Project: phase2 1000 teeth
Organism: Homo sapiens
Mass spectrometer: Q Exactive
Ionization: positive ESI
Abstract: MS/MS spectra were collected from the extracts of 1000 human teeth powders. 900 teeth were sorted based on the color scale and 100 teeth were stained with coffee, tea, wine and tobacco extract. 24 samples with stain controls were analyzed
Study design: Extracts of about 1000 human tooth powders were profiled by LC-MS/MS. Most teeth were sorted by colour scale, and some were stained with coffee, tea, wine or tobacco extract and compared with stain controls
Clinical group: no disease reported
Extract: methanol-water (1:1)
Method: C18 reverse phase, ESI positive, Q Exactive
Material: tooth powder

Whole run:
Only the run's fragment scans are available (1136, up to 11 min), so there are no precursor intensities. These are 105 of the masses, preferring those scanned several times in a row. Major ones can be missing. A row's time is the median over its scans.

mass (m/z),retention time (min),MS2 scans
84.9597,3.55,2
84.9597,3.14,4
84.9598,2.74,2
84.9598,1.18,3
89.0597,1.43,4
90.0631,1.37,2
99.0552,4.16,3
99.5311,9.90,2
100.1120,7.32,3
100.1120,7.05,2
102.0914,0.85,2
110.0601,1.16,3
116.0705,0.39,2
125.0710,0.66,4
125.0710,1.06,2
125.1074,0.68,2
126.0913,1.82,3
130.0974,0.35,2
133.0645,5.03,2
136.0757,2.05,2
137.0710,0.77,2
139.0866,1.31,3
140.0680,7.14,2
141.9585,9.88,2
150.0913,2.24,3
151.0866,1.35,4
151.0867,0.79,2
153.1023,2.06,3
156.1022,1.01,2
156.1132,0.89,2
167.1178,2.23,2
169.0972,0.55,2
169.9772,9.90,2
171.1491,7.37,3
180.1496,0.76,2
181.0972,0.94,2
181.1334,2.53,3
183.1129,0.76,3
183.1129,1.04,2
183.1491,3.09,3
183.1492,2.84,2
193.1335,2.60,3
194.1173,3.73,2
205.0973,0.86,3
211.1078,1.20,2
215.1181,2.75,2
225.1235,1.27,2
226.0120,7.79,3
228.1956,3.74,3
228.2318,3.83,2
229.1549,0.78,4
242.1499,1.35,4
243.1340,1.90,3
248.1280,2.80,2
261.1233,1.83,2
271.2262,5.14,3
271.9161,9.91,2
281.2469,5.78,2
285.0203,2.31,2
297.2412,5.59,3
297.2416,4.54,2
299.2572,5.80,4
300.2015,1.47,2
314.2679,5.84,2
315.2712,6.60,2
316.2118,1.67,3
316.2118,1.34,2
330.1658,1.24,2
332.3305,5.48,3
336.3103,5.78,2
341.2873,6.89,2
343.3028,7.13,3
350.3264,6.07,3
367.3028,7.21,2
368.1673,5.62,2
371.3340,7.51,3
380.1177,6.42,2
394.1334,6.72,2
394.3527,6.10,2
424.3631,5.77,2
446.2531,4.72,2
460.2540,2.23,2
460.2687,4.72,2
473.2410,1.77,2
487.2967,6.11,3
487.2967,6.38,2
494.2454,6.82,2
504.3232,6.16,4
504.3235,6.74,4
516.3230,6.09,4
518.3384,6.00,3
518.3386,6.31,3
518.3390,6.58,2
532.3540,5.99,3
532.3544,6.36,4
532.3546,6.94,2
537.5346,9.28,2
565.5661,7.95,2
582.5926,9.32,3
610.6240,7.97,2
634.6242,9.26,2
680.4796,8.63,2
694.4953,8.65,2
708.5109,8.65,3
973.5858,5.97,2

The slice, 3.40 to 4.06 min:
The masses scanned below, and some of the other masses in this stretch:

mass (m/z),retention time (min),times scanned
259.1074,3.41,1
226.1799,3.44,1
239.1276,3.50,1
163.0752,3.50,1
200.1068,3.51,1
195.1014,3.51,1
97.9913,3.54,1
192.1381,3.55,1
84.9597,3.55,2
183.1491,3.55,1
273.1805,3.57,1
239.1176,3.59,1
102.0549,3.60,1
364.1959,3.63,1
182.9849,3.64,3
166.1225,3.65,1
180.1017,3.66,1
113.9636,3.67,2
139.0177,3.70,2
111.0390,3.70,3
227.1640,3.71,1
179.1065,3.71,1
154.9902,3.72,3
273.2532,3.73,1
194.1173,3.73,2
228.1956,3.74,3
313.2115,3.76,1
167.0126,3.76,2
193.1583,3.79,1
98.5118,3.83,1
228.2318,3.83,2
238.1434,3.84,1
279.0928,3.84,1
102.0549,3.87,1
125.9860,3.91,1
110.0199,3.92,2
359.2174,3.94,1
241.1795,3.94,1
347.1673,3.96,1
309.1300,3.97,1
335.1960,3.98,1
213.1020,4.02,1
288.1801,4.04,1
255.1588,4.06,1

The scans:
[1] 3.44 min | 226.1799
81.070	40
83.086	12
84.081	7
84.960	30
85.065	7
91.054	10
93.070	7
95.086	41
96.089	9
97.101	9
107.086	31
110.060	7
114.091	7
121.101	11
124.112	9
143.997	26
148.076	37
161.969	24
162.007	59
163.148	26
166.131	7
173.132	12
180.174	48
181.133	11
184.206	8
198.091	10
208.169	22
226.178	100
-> Composition C13H24NO2+; not identified further. (p = 1.00).
Peak formulas, by exact mass: m/z 226.178 C13H24NO2+ (precursor) | m/z 208.169 C13H22NO+ | m/z 180.174 C12H22N+ | m/z 173.132 C13H17+ | m/z 163.148 C12H19+ | m/z 124.112 C8H14N+ | m/z 121.101 C9H13+ | m/z 114.091 C6H12NO+ | m/z 110.060 C6H8NO+ | m/z 107.086 C8H11+ | m/z 97.101 C7H13+ | m/z 95.086 C7H11+ | m/z 93.070 C7H9+ | m/z 91.054 C7H7+ | m/z 85.065 C5H9O+ | m/z 84.081 C5H10N+ | m/z 83.086 C6H11+ | m/z 81.070 C6H9+

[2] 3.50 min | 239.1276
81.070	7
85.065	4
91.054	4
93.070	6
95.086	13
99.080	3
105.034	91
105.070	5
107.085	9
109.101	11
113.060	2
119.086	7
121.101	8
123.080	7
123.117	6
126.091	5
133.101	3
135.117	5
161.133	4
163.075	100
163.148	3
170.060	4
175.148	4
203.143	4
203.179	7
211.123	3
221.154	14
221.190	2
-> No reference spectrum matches. Ranked ion formulas (unconfirmed): C13H19O4+ 0.48. By mass alone: 135.117 C10H15+, 123.117 C9H15+, 121.101 C9H13+, 119.086 C9H11+, 109.101 C8H13+, 107.085 C8H11+, 95.086 C7H11+, 93.070 C7H9+, 81.070 C6H9+.

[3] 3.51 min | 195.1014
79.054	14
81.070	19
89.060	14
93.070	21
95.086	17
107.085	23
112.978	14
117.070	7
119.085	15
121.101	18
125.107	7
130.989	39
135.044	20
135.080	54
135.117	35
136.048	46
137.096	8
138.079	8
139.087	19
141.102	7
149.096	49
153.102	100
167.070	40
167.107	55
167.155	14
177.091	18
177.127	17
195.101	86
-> C11H15O3+; most likely C11H14O3 as [M+H]+. No structure assigned. (p = 0.87).
Peak formulas, by exact mass: m/z 195.101 C11H15O3+ (precursor) | m/z 177.091 C11H13O2+ | m/z 167.107 C10H15O2+ | m/z 167.070 C9H11O3+ | m/z 149.096 C10H13O+ | m/z 137.096 C9H13O+ | m/z 135.080 C9H11O+ | m/z 135.044 C8H7O2+ | m/z 121.101 C9H13+ | m/z 119.085 C9H11+ | m/z 117.070 C9H9+ | m/z 107.085 C8H11+ | m/z 95.086 C7H11+ | m/z 93.070 C7H9+ | m/z 81.070 C6H9+ | m/z 79.054 C6H7+

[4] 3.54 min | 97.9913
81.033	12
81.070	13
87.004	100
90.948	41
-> Likely magnesium adduct ion: MgC2H4NS+. This scan alone may not settle the call. (p = 0.89)

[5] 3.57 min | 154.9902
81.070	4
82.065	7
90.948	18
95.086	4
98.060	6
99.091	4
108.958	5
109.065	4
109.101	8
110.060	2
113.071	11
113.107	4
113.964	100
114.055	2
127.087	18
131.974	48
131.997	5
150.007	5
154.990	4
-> Likely inorganic or metal-containing ion. (p = 0.80)

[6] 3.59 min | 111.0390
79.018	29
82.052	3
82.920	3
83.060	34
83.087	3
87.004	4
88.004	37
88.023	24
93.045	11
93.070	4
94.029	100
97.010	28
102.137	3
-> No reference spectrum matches. No formula scored well.

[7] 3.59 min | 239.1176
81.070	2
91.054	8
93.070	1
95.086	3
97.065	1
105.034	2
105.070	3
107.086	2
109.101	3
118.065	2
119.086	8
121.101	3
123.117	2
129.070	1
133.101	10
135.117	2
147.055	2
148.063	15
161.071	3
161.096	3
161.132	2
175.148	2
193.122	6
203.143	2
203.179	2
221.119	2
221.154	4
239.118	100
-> C15H15N2O+; most likely C15H14N2O as [M+H]+. No structure assigned. (p = 0.81).
Peak formulas, by exact mass: m/z 239.118 C15H15N2O+ (precursor) | m/z 161.096 C11H13O+ | m/z 161.071 C9H9N2O+ | m/z 148.063 C8H8N2O+• | m/z 147.055 C8H7N2O+ | m/z 129.070 C10H9+ | m/z 119.086 C9H11+ | m/z 118.065 C8H8N+ | m/z 107.086 C8H11+ | m/z 105.070 C8H9+ | m/z 105.034 C7H5O+ | m/z 97.065 C6H9O+ | m/z 95.086 C7H11+ | m/z 93.070 C7H9+ | m/z 91.054 C7H7+ | m/z 81.070 C6H9+

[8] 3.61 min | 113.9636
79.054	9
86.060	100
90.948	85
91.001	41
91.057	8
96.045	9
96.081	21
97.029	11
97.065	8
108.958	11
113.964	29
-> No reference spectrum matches. No formula scored well.

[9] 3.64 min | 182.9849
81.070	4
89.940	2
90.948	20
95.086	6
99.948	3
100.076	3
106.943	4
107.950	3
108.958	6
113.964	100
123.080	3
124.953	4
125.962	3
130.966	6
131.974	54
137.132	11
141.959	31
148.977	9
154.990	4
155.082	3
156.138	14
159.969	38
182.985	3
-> Likely inorganic or metal-containing ion. (p = 0.80)

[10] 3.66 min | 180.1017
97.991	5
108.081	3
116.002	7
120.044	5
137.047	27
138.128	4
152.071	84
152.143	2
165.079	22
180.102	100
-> Tentatively ethyl 4-(methylamino)benzoate, CCOC(=O)c1ccc(NC)cc1 (C10H13NO2, [M+H]+). (p = 0.54). Class: Benzene and substituted derivatives.
Peak formulas, by exact mass: m/z 180.102 C10H14NO2+ (precursor) | m/z 165.079 C9H11NO2+• | m/z 152.071 C8H10NO2+ | m/z 137.047 C7H7NO2+• | m/z 120.044 C7H6NO+
Structure candidates for C10H13NO2 [M+H]+, most likely first: ethyl 4-(methylamino)benzoate, CCOC(=O)c1ccc(NC)cc1 0.54 | not listed 0.46

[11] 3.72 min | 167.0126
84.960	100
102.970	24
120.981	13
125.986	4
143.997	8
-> Likely inorganic or metal-containing ion. (p = 0.80)

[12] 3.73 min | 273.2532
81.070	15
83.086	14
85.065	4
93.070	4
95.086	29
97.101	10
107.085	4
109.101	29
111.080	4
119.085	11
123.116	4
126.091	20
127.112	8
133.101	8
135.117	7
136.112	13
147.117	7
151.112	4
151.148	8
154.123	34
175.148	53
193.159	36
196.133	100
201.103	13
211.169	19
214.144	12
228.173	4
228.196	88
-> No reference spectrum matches. No formula scored well. Neutral losses: C2H7N to 228.196. By mass alone: 151.148 C11H19+, 97.101 C7H13+, 83.086 C6H11+.

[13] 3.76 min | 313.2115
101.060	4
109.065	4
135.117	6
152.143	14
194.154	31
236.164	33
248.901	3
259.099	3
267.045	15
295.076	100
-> Tentative composition C16H29N2O4+. This scan alone may not settle the call.

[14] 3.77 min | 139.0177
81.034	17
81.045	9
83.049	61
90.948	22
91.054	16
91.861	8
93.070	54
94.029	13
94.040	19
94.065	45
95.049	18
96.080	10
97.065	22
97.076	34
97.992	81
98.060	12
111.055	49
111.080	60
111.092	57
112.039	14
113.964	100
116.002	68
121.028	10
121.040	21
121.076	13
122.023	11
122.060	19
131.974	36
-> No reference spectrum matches. No formula scored well.

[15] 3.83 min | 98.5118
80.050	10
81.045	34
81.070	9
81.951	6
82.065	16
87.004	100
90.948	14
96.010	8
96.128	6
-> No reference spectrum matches. No formula scored well.

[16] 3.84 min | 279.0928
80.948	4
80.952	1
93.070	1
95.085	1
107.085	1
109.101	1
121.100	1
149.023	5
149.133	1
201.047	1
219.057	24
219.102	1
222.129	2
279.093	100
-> Tentative composition C18H16OP+.

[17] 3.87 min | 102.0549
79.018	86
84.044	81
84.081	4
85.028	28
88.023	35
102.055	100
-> C4H8NO2+; most likely C4H7NO2 as [M+H]+. No structure assigned.

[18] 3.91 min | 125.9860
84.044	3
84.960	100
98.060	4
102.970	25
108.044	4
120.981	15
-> Likely calcium adduct ion: CaC3H4NO2+. (p = 0.65)

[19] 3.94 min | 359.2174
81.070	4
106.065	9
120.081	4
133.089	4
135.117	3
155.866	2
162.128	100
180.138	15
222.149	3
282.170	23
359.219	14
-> Tentative composition C17H31N2O6+. Another ion of the same compound would help confirm this. (p = 0.64).
Peak formulas, by exact mass: m/z 359.219 C17H31N2O6+ (precursor) | m/z 282.170 C15H24NO4+ | m/z 180.138 C11H18NO+ | m/z 162.128 C11H16N+ | m/z 106.065 C7H8N+

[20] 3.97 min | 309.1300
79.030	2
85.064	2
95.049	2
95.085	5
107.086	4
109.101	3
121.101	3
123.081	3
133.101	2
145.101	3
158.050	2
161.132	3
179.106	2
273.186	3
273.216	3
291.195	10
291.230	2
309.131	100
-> C14H22NaO6+; most likely C14H22O6 as [M+Na]+. No structure assigned. Another ion of the same compound would help confirm this. (p = 0.75).
Peak formulas, by exact mass: m/z 309.131 C14H22NaO6+ (precursor) | m/z 179.106 C11H15O2+ | m/z 161.132 C12H17+ | m/z 145.101 C11H13+ | m/z 133.101 C10H13+ | m/z 123.081 C8H11O+ | m/z 121.101 C9H13+ | m/z 109.101 C8H13+ | m/z 107.086 C8H11+ | m/z 95.085 C7H11+ | m/z 95.049 C6H7O+ | m/z 85.064 C5H9O+

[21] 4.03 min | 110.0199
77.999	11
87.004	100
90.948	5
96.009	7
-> Likely inorganic or metal-containing ion. This scan alone may not settle the call. (p = 0.90)

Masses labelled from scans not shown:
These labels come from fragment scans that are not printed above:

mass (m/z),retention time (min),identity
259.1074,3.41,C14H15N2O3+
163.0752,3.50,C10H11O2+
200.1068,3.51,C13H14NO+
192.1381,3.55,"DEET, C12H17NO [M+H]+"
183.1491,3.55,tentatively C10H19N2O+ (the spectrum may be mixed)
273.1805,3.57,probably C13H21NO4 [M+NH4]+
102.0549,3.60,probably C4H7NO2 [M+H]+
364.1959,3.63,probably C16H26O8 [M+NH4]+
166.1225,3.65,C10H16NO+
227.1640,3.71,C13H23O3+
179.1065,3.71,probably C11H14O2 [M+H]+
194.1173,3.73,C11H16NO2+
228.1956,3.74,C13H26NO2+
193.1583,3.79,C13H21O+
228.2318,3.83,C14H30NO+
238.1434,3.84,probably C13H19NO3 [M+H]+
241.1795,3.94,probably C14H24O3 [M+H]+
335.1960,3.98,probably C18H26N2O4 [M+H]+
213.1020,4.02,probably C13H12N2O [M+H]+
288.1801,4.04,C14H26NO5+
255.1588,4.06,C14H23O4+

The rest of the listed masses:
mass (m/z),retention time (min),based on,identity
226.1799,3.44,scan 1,C13H24NO2+
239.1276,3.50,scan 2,not assigned
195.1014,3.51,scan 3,probably C11H14O3 [M+H]+
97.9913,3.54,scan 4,probably a magnesium adduct ion
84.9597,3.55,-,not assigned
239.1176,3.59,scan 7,probably C15H14N2O [M+H]+
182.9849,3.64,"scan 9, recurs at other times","probably an inorganic or metal-containing ion (perhaps background, or a peak's tail)"
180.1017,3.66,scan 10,"tentatively ethyl 4-(methylamino)benzoate, C10H13NO2 [M+H]+"
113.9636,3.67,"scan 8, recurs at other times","not assigned (perhaps background, or a peak's tail)"
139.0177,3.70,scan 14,not assigned
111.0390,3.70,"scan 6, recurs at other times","not assigned (perhaps background, or a peak's tail)"
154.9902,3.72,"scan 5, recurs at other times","probably an inorganic or metal-containing ion (perhaps background, or a peak's tail)"
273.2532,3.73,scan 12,not assigned
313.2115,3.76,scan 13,tentatively C16H29N2O4+
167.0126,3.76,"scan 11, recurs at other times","probably an inorganic or metal-containing ion (perhaps background, or a peak's tail)"
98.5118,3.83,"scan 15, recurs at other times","not assigned (perhaps background, or a peak's tail)"
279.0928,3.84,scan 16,tentatively C18H16OP+
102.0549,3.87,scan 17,probably C4H7NO2 [M+H]+
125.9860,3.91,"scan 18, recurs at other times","probably a calcium adduct ion (perhaps background, or a peak's tail)"
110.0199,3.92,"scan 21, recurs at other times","probably an inorganic or metal-containing ion (perhaps background, or a peak's tail)"
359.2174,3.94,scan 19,tentatively C17H31N2O6+
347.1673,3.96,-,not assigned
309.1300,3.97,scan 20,probably C14H22O6 [M+Na]+